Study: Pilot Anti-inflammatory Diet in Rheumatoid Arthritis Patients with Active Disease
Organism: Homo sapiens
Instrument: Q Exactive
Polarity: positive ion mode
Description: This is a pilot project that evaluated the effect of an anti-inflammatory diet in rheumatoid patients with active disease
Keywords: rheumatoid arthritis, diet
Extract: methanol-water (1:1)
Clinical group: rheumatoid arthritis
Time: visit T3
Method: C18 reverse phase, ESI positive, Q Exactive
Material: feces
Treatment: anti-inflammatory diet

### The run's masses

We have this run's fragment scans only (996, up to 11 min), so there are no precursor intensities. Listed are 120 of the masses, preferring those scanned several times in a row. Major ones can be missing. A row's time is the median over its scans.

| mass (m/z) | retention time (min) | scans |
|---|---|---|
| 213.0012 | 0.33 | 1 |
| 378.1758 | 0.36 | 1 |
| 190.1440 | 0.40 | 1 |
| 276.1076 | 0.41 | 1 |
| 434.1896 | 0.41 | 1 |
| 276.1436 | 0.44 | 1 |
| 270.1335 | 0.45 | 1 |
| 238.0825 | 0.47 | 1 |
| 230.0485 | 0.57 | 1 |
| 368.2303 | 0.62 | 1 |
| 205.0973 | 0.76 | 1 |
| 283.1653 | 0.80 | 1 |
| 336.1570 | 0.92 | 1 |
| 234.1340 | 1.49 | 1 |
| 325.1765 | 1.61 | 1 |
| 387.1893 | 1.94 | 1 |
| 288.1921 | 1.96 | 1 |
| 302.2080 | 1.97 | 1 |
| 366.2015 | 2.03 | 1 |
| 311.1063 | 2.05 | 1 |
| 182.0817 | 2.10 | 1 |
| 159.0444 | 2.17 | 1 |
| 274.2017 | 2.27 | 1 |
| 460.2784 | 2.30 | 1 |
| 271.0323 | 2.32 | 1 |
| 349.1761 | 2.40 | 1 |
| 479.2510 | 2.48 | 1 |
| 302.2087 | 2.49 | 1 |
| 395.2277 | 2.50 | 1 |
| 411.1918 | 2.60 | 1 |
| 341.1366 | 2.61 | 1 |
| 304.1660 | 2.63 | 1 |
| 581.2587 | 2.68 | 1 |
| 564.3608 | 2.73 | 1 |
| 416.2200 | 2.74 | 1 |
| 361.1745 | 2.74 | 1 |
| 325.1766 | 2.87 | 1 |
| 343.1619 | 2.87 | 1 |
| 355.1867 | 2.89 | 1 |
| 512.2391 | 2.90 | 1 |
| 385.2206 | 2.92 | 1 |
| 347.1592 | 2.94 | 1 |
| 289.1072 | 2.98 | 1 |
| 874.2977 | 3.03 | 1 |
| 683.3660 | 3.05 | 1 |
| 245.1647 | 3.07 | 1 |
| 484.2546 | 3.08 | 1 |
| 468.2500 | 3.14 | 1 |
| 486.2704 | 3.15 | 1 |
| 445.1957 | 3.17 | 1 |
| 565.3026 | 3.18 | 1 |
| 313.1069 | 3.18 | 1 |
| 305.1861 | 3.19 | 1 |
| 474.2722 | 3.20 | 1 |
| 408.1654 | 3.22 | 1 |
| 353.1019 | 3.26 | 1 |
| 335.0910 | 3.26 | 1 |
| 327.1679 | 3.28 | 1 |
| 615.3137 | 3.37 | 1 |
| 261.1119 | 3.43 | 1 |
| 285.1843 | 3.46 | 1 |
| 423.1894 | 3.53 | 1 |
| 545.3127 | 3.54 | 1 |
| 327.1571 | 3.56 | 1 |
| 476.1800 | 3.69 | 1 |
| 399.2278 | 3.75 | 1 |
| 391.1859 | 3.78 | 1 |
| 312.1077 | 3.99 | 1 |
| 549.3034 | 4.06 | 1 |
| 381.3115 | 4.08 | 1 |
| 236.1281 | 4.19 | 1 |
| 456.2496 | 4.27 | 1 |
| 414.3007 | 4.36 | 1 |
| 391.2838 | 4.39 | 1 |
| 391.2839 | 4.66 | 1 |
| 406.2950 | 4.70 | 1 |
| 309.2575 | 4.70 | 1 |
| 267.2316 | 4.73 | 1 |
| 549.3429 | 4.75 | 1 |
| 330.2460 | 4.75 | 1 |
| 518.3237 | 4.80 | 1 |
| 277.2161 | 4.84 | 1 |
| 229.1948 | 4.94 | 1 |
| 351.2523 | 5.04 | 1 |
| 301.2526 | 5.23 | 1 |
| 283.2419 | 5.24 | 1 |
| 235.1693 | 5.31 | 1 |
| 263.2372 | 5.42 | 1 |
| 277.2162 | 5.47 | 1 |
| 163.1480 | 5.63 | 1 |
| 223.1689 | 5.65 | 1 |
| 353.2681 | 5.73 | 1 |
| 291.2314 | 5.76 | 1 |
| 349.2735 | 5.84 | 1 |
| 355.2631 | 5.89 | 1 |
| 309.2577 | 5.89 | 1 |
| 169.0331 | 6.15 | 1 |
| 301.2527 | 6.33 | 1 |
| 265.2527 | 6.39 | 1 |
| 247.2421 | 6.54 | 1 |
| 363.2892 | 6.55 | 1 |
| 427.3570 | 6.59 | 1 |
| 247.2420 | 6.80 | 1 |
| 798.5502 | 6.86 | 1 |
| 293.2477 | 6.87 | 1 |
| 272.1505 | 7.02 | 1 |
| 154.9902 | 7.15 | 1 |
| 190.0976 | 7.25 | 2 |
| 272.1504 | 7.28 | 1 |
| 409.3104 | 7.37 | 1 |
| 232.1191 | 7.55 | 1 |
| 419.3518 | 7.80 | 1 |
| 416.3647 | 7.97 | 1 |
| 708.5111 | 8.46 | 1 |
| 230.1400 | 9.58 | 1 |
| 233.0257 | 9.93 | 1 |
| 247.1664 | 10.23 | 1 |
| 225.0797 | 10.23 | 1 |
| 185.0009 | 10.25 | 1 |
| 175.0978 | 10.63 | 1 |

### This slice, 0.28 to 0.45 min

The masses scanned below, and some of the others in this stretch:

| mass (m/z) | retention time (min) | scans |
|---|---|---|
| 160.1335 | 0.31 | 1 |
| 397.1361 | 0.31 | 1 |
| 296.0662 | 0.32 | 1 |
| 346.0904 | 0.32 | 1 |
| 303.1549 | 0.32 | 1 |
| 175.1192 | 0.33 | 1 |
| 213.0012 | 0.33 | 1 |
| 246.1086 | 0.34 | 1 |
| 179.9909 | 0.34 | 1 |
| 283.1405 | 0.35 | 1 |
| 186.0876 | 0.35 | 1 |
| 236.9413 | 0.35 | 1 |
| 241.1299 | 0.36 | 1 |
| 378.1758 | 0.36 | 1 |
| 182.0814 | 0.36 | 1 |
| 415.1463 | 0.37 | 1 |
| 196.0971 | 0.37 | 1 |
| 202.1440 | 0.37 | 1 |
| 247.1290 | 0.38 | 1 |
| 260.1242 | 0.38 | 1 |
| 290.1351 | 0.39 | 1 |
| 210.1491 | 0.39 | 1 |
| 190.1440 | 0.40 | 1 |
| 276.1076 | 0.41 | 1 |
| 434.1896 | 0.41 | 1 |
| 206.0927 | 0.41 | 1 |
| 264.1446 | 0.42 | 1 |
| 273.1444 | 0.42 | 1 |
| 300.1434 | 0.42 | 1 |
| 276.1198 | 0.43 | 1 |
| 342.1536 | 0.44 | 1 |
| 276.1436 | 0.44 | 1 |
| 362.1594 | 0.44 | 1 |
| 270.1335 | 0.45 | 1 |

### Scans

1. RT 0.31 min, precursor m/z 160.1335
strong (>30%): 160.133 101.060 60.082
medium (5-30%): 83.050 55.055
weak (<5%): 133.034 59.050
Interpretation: Composition C8H18NO2+; not identified further.
Fragment ions: 160.133 precursor; 101.060 C5H9O2+; 83.050 C5H7O+; 60.082 C3H10N+; 55.055 C4H7+

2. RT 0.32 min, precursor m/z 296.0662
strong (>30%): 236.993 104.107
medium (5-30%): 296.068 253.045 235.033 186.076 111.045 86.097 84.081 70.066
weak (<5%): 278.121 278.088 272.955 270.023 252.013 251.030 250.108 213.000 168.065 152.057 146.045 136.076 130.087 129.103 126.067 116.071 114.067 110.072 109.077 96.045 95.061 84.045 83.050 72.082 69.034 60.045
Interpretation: Glycero-3-phosphocholine, C[N+](C)(C)CCOP(=O)([O-])OCC(O)CO; C8H20NO6P, [M+K]+. No standard was run.
Fragment ions: 296.068 precursor; 236.993 C5H11KO6P+ from *CCOP(=O)([O-])OCC(O)CO; 111.045 C6H7O2+; 104.107 C5H14NO+ choline; 86.097 C5H12N+; 84.081 C5H10N+; 70.066 C4H8N+
Possible structures for C8H20NO6P [M+K]+ (probability): 0.90 Glycero-3-phosphocholine, C[N+](C)(C)CCOP(=O)([O-])OCC(O)CO; 0.10 none of these

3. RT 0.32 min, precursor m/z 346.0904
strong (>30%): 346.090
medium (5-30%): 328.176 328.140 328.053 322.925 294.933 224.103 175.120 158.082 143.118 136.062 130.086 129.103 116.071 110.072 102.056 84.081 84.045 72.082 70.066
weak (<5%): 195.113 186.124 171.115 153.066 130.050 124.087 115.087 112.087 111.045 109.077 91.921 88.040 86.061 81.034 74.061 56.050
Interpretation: Small ions: 158.082 C7H12NO3+, 143.118 C7H15N2O+, 136.062 C5H6N5+, 130.086 C6H12NO2+, 130.050 C5H8NO3+, 129.103 C6H13N2O+, 124.087 C6H10N3+, 116.071 C5H10NO2+, 115.087 C5H11N2O+, 112.087 C5H10N3+, 111.045 C6H7O2+, 109.077 C6H9N2+, 102.056 C4H8NO2+, 88.040 C3H6NO2+, 86.061 C4H8NO+, 84.081 C5H10N+, 84.045 C4H6NO+, 81.034 C5H5O+, 74.061 C3H8NO+, 72.082 C4H10N+, 70.066 C4H8N+, 56.050 C3H6N+.

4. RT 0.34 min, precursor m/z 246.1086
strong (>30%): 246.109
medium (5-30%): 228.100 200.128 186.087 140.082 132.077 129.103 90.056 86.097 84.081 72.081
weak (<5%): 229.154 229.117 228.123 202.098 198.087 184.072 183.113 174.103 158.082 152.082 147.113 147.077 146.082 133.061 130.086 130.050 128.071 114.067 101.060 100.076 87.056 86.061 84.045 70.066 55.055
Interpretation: Composition C9H16N3O5+; not identified further.
Fragment ions: 246.109 precursor; 198.087 C8H12N3O3+; 186.087 C7H12N3O3+; 158.082 C7H12NO3+; 152.082 C7H10N3O+; 147.113 C6H15N2O2+; 147.077 C5H11N2O3+; 146.082 C6H12NO3+; 140.082 C6H10N3O+; 133.061 C4H9N2O3+; 132.077 C4H10N3O2+; 130.086 C6H12NO2+; 130.050 C5H8NO3+; 129.103 C6H13N2O+; 128.071 C6H10NO2+; 114.067 C4H8N3O+; 101.060 C5H9O2+; 100.076 C5H10NO+; 90.056 C3H8NO2+; 87.056 C3H7N2O+; 86.097 C5H12N+; 86.061 C4H8NO+; 84.081 C5H10N+; 84.045 C4H6NO+; 72.081 C4H10N+; 70.066 C4H8N+; 55.055 C4H7+

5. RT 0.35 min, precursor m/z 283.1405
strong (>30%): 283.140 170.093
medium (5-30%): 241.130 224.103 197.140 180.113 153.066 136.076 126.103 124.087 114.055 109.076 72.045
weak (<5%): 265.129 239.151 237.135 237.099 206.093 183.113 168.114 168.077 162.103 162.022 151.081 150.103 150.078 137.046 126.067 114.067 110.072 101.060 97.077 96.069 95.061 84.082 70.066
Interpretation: Ion C12H19N4O4+, likely [M+H]+ of C12H18N4O4; structure open. Class: Peptidomimetics.
Fragment ions: 283.140 precursor; 241.130 C10H17N4O3+; 239.151 C11H19N4O2+; 237.099 C10H13N4O3+; 224.103 C10H14N3O3+; 197.140 C9H17N4O+; 180.113 C9H14N3O+; 170.093 C7H12N3O2+; 162.103 C9H12N3+; 153.066 C7H9N2O2+; 136.076 C8H10NO+; 126.103 C6H12N3+; 124.087 C6H10N3+; 114.067 C4H8N3O+; 114.055 C5H8NO2+; 110.072 C5H8N3+; 109.076 C6H9N2+; 97.077 C5H9N2+; 95.061 C5H7N2+; 84.082 C5H10N+; 72.045 C3H6NO+; 70.066 C4H8N+
Possible structures for C12H18N4O4 [M+H]+ (probability): 0.22 CC(=O)NCCC(=O)NC(Cc1cncn1C)C(=O)O (in silico); 0.78 none of these

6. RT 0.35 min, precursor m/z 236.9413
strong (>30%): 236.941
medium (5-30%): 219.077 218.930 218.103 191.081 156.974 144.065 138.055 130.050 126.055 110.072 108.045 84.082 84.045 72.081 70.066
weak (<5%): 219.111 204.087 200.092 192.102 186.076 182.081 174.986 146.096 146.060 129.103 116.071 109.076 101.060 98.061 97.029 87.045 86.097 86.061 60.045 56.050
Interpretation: Losses from the precursor: H2O to 218.930, HPO3 to 156.974.

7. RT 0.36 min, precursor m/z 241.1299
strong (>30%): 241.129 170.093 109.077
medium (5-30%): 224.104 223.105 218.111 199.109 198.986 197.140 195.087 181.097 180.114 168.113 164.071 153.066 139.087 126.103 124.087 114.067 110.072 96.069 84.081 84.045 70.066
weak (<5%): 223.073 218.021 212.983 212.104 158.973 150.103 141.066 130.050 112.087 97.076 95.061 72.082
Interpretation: Composition C10H17N4O3+; not identified further.
Fragment ions: 241.129 precursor; 224.104 C10H14N3O3+; 212.104 C9H14N3O3+; 199.109 C9H15N2O3+; 197.140 C9H17N4O+; 181.097 C9H13N2O2+; 180.114 C9H14N3O+; 170.093 C7H12N3O2+; 168.113 C8H14N3O+; 164.071 C9H10NO2+; 153.066 C7H9N2O2+; 150.103 C8H12N3+; 141.066 C6H9N2O2+; 139.087 C7H11N2O+; 130.050 C5H8NO3+; 126.103 C6H12N3+; 124.087 C6H10N3+; 114.067 C4H8N3O+; 112.087 C5H10N3+; 110.072 C5H8N3+; 109.077 C6H9N2+; 97.076 C5H9N2+; 95.061 C5H7N2+; 84.081 C5H10N+; 84.045 C4H6NO+; 72.082 C4H10N+; 70.066 C4H8N+

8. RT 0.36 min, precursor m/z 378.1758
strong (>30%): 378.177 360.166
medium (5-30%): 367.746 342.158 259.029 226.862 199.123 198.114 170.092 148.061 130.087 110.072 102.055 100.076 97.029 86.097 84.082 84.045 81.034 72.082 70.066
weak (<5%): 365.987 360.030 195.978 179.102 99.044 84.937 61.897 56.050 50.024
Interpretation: Tentative composition C15H25N5NaO5+. Another ion of the same compound would help confirm this.
Fragment ions: 378.177 precursor; 360.166 C15H23N5NaO4+; 199.123 C13H15N2+; 198.114 C10H16NO3+; 170.092 C7H12N3O2+; 130.087 C6H12NO2+; 110.072 C5H8N3+; 102.055 C4H8NO2+; 100.076 C5H10NO+; 99.044 C5H7O2+; 97.029 C5H5O2+; 86.097 C5H12N+; 84.082 C5H10N+; 84.045 C4H6NO+; 81.034 C5H5O+; 72.082 C4H10N+; 70.066 C4H8N+; 56.050 C3H6N+

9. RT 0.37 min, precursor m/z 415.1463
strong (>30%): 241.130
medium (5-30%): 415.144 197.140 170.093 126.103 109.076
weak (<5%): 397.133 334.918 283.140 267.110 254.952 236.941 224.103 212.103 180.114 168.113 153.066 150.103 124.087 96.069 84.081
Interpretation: Candidate ion formulas, none certain: C16H23N4O9+, score 0.63. If right, neutral C16H22N4O9, [M+H]+. Under C16H23N4O9+: fragment formulas: 224.103 C10H14N3O3+, 197.140 C9H17N4O+, 170.093 C7H12N3O2+, 126.103 C6H12N3+, 124.087 C6H10N3+, 109.076 C6H9N2+.

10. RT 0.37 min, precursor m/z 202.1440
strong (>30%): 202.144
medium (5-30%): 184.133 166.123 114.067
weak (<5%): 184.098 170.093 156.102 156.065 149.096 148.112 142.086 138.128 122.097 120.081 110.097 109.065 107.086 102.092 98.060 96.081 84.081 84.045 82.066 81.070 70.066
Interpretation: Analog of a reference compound (CC(O)CNCCCCCC(=O)O); mass difference +12.0000, +C. 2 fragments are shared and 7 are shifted. Formula C10H19NO3, [M+H]+. Treat the relationship as a lead only.
Fragment ions: 202.144 precursor; 184.133 C10H18NO2+; 166.123 C10H16NO+; 148.112 C10H14N+; 138.128 C9H16N+; 109.065 C7H9O+; 96.081 C6H10N+; 84.081 C5H10N+; 81.070 C6H9+; 70.066 C4H8N+

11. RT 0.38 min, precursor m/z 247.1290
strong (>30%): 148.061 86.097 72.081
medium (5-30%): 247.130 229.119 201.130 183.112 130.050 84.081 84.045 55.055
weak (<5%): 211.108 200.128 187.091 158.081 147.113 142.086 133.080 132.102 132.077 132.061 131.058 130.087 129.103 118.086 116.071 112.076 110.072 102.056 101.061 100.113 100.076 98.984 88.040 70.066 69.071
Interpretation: Tentative: Val-Glu (C10H18N2O5, [M+H]+), C(CC(NC(=O)C(N)C(C)C)C(=O)O)C(=O)O, or a close isomer. Compound class: Organic acids and derivatives > Carboxylic acids and derivatives.
Fragment ions: 247.130 precursor; 148.061 C5H10NO4+; 130.050 C5H8NO3+; 102.056 C4H8NO2+; 84.045 C4H6NO+; 72.081 C4H10N+; 55.055 C4H7+

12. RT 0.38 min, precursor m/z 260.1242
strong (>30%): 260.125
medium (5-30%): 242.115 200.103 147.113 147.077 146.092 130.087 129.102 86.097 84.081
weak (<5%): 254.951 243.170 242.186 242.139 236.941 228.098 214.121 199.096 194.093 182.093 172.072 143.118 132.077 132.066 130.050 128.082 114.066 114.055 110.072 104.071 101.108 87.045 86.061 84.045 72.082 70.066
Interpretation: Ion C10H18N3O5+, likely [M+H]+ of C10H17N3O5; structure open. Class: Carboxylic acids and derivatives.
Fragment ions: 260.125 precursor; 242.115 C10H16N3O4+; 228.098 C9H14N3O4+; 200.103 C8H14N3O3+; 194.093 C9H12N3O2+; 182.093 C8H12N3O2+; 172.072 C6H10N3O3+; 147.113 C6H15N2O2+; 147.077 C5H11N2O3+; 146.092 C5H12N3O2+; 143.118 C7H15N2O+; 132.077 C4H10N3O2+; 132.066 C5H10NO3+; 130.087 C6H12NO2+; 130.050 C5H8NO3+; 129.102 C6H13N2O+; 128.082 C5H10N3O+; 114.066 C4H8N3O+; 114.055 C5H8NO2+; 110.072 C5H8N3+; 104.071 C4H10NO2+; 101.108 C5H13N2+; 87.045 C4H7O2+; 86.097 C5H12N+; 86.061 C4H8NO+; 84.081 C5H10N+; 84.045 C4H6NO+; 72.082 C4H10N+; 70.066 C4H8N+

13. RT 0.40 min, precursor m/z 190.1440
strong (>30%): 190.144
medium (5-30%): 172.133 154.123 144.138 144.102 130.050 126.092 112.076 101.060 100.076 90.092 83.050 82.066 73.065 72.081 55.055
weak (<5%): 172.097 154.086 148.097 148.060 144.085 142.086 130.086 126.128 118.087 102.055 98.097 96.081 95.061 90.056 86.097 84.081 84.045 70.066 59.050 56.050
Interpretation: Ion C9H20NO3+, likely [M+H]+ of C9H19NO3; structure open.
Fragment ions: 190.144 precursor; 172.133 C9H18NO2+; 154.123 C9H16NO+; 148.097 C6H14NO3+; 144.138 C8H18NO+; 144.102 C7H14NO2+; 130.086 C6H12NO2+; 126.128 C8H16N+; 126.092 C7H12NO+; 118.087 C5H12NO2+; 112.076 C6H10NO+; 102.055 C4H8NO2+; 101.060 C5H9O2+; 100.076 C5H10NO+; 98.097 C6H12N+; 96.081 C6H10N+; 90.092 C4H12NO+; 90.056 C3H8NO2+; 86.097 C5H12N+; 84.081 C5H10N+; 84.045 C4H6NO+; 83.050 C5H7O+; 82.066 C5H8N+; 73.065 C4H9O+; 72.081 C4H10N+; 70.066 C4H8N+; 59.050 C3H7O+; 56.050 C3H6N+; 55.055 C4H7+
Possible structures for C9H19NO3 [M+H]+ (probability): 0.08 CC(O)C(C)NCCCCC(=O)O (in silico); 0.07 5-(4-hydroxybutylamino)pentanoic acid, O=C(O)CCCCNCCCCO; 0.85 none of these

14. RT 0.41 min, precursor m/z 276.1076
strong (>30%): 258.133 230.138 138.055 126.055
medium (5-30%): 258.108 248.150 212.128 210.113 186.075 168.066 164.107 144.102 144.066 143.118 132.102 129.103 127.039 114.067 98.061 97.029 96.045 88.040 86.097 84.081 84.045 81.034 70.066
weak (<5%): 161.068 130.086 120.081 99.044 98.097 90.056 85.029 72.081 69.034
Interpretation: Composition C11H18NO7+; not identified further.
Fragment ions: 168.066 C8H10NO3+; 164.107 C10H14NO+; 144.102 C7H14NO2+; 144.066 C6H10NO3+; 138.055 C7H8NO2+; 132.102 C6H14NO2+; 127.039 C6H7O3+; 126.055 C6H8NO2+; 120.081 C8H10N+; 98.061 C5H8NO+; 97.029 C5H5O2+; 96.045 C5H6NO+; 88.040 C3H6NO2+; 86.097 C5H12N+; 85.029 C4H5O2+; 84.081 C5H10N+; 84.045 C4H6NO+; 81.034 C5H5O+; 72.081 C4H10N+; 70.066 C4H8N+; 69.034 C4H5O+
Possible structures (probability): 0.18 CC(O)=NC1C2OCC(O2)C(O)C1OC(C)C(=O)O as [M+H]+; 0.16 N-Acetylmuramic Acid, CC(=O)NC1C(O)OC(CO)C(O)C1OC(C)C(=O)O as [M+H-H2O]+; 0.66 none of these

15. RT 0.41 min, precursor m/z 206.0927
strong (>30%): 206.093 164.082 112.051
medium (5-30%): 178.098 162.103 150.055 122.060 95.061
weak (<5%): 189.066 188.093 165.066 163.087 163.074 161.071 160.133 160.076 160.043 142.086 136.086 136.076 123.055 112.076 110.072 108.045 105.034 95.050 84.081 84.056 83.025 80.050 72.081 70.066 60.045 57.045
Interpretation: Tentative composition C10H12N3O2+.
Fragment ions: 206.093 precursor; 178.098 C9H12N3O+; 165.066 C8H9N2O2+; 164.082 C8H10N3O+; 163.087 C9H11N2O+; 162.103 C9H12N3+; 150.055 C8H8NO2+; 122.060 C7H8NO+; 112.051 C4H6N3O+; 95.061 C5H7N2+

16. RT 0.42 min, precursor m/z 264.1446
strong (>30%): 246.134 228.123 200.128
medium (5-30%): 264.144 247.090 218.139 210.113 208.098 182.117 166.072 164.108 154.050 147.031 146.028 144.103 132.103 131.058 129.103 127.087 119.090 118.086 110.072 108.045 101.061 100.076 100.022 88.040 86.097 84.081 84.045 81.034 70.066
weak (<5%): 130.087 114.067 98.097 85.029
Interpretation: Ion C11H22NO6+, likely [M+H]+ of C11H21NO6; structure open. Class: Carboxylic acids and derivatives.
Fragment ions: 264.144 precursor; 246.134 C11H20NO5+; 228.123 C11H18NO4+; 218.139 C10H20NO4+; 210.113 C11H16NO3+; 200.128 C10H18NO3+; 182.117 C10H16NO2+; 166.072 C5H12NO5+; 164.108 C10H14NO+; 144.103 C7H14NO2+; 132.103 C6H14NO2+; 130.087 C6H12NO2+; 118.086 C5H12NO2+; 108.045 C6H6NO+; 101.061 C5H9O2+; 100.076 C5H10NO+; 98.097 C6H12N+; 88.040 C3H6NO2+; 86.097 C5H12N+; 85.029 C4H5O2+; 84.081 C5H10N+; 84.045 C4H6NO+; 81.034 C5H5O+; 70.066 C4H8N+
Possible structures for C11H21NO6 [M+H]+ (probability): 0.42 CC(C)CC(NCC(=O)C(O)C(O)CO)C(=O)O; 0.06 CC(C)CC(NCC1(O)OCC(O)C1O)C(=O)O (in silico); 0.04 CCC(C)C(NCC(=O)C(O)C(O)CO)C(=O)O; 0.48 none of these

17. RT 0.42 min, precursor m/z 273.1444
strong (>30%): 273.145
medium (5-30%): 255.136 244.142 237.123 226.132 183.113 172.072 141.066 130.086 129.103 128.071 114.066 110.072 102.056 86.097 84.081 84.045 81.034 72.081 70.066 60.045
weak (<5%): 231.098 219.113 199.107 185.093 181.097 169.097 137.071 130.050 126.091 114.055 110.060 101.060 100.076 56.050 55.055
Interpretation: Tentative composition C12H21N2O5+.
Fragment ions: 273.145 precursor; 255.136 C12H19N2O4+; 237.123 C12H17N2O3+; 231.098 C9H15N2O5+; 226.132 C11H18N2O3+•; 219.113 C12H15N2O2+; 199.107 C9H15N2O3+; 185.093 C8H13N2O3+; 183.113 C9H15N2O2+; 181.097 C9H13N2O2+; 169.097 C8H13N2O2+; 141.066 C6H9N2O2+; 137.071 C7H9N2O+; 130.086 C6H12NO2+; 130.050 C5H8NO3+; 129.103 C6H13N2O+; 128.071 C6H10NO2+; 126.091 C7H12NO+; 114.055 C5H8NO2+; 110.060 C6H8NO+; 102.056 C4H8NO2+; 101.060 C5H9O2+; 100.076 C5H10NO+; 86.097 C5H12N+; 84.081 C5H10N+; 84.045 C4H6NO+; 81.034 C5H5O+; 72.081 C4H10N+; 70.066 C4H8N+; 60.045 C2H6NO+; 56.050 C3H6N+; 55.055 C4H7+

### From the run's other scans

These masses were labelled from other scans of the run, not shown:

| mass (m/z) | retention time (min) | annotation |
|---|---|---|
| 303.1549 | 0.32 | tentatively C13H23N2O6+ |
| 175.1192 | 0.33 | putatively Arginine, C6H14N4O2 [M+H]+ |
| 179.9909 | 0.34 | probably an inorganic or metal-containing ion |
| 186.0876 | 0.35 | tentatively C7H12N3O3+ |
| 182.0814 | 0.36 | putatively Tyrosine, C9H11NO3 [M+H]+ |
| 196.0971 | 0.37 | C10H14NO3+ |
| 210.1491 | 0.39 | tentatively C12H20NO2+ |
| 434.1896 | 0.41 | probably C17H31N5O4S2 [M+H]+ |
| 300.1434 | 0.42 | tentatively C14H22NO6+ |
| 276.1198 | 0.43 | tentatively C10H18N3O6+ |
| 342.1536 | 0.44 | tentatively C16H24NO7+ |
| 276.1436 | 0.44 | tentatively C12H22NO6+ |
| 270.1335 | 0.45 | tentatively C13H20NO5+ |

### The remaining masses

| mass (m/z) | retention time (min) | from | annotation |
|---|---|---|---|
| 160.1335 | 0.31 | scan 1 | C8H18NO2+ |
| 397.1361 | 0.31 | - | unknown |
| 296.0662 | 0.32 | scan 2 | Glycero-3-phosphocholine, C8H20NO6P [M+K]+ |
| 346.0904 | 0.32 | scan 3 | unknown |
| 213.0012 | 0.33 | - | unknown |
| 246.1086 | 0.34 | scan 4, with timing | C9H16N3O5+, though it may just be [M+2Na-H]+ of the molecule that gives 202.1440 (C10H19NO3) |
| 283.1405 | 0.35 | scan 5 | probably C12H18N4O4 [M+H]+ |
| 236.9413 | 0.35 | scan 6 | unknown |
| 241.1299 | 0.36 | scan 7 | C10H17N4O3+ |
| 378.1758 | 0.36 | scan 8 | tentatively C15H25N5NaO5+ |
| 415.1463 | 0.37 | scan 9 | unknown |
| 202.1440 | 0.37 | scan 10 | probably C10H19NO3 [M+H]+ |
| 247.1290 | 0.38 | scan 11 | tentatively Val-Glu or an isomer, C10H18N2O5 [M+H]+ |
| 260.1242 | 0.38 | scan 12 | probably C10H17N3O5 [M+H]+ |
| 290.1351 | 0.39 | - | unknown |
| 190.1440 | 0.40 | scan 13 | probably C9H19NO3 [M+H]+ |
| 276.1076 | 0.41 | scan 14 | C11H18NO7+ |
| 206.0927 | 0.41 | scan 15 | tentatively C10H12N3O2+ |
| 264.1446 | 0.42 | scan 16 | probably C11H21NO6 [M+H]+ |
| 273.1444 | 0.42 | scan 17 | tentatively C12H21N2O5+ |
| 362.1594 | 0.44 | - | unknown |